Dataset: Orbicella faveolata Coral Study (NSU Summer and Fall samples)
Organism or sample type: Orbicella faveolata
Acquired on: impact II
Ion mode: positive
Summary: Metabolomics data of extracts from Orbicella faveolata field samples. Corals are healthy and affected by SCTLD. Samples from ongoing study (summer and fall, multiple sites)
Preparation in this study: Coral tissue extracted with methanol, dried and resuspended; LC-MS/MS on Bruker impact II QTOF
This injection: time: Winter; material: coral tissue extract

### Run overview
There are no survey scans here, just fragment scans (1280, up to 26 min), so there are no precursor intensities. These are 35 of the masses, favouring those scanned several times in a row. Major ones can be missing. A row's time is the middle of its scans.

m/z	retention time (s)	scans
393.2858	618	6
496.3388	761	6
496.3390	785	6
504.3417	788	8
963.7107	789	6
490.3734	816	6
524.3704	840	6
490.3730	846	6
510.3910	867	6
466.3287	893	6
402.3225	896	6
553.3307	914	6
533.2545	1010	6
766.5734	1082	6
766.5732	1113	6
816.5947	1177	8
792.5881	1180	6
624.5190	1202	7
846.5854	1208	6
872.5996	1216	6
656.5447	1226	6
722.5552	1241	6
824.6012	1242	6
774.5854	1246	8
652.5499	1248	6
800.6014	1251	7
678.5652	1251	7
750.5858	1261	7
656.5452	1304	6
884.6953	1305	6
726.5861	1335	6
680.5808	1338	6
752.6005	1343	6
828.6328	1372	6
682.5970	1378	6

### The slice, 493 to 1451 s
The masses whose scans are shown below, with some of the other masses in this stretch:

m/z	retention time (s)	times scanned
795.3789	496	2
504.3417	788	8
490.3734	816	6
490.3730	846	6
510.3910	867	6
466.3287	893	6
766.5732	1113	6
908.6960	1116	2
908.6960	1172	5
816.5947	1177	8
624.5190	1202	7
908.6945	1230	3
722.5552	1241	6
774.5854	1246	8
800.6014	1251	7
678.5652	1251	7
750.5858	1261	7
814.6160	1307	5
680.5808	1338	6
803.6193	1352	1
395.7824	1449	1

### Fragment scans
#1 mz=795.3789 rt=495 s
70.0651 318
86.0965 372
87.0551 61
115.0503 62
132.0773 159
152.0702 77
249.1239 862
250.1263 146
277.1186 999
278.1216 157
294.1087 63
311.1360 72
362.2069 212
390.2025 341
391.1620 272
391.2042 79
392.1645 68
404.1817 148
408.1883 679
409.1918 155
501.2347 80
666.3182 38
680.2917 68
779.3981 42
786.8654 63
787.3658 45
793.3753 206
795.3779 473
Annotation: Fragments with one fitting formula: 152.0702 C8H10NO2+, 115.0503 C4H7N2O2+, 87.0551 C3H7N2O+, 86.0965 C5H12N+, 70.0651 C4H8N+. Possible markers: 86.0965 (leucine or isoleucine immonium), 70.0651 (proline immonium). No formula scored well. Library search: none.

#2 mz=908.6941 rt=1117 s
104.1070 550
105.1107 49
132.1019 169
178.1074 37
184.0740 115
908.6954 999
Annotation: Best ion formula, uncertain: C56H94NO8+.

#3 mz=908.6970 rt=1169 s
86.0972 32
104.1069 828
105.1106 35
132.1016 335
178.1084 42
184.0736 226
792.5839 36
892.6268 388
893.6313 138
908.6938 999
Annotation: Best ion formula, uncertain: C56H94NO8+.

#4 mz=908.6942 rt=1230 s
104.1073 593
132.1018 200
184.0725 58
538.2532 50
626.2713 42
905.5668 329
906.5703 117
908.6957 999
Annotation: Best ion formula, uncertain: C56H94NO8+.

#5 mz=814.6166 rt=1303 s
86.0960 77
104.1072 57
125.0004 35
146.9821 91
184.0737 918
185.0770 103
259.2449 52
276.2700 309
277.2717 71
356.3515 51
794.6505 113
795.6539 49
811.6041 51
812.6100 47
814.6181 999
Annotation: Fragments with one fitting formula: 104.1072 C5H14NO+, 86.0960 C5H12N+. No formula scored well. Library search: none.

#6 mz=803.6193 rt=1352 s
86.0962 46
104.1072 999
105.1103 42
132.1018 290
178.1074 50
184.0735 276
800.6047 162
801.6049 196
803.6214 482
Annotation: Best ion formula, uncertain: C48H84NO8+.

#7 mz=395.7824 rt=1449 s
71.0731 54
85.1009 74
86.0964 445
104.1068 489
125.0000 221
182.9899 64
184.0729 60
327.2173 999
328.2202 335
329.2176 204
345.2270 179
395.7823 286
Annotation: Fragments with one fitting formula: 104.1068 C5H14NO+, 86.0964 C5H12N+, 85.1009 C6H13+. Possible markers: 104.1068 (choline). No formula scored well. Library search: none.

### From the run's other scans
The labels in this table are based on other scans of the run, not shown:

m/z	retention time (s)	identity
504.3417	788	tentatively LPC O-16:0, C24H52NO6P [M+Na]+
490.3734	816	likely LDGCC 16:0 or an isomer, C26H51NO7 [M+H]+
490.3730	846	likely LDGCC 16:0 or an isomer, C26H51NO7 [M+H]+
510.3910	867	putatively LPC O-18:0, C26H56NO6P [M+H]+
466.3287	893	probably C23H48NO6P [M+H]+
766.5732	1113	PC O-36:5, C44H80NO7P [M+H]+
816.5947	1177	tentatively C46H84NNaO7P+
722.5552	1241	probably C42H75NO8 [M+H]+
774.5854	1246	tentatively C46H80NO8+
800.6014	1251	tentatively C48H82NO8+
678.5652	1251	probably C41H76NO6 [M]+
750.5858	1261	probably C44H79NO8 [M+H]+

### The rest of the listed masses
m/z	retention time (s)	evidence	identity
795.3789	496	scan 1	not assigned
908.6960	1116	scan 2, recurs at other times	tentatively C56H94NO8+ (perhaps background, or a peak's tail)
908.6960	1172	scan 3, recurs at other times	tentatively C56H94NO8+ (perhaps background, or a peak's tail)
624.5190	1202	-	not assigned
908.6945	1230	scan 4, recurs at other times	tentatively C56H94NO8+ (perhaps background, or a peak's tail)
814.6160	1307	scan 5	not assigned
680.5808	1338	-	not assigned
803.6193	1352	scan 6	perhaps an isotope peak of C48H84NO8+
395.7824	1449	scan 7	not assigned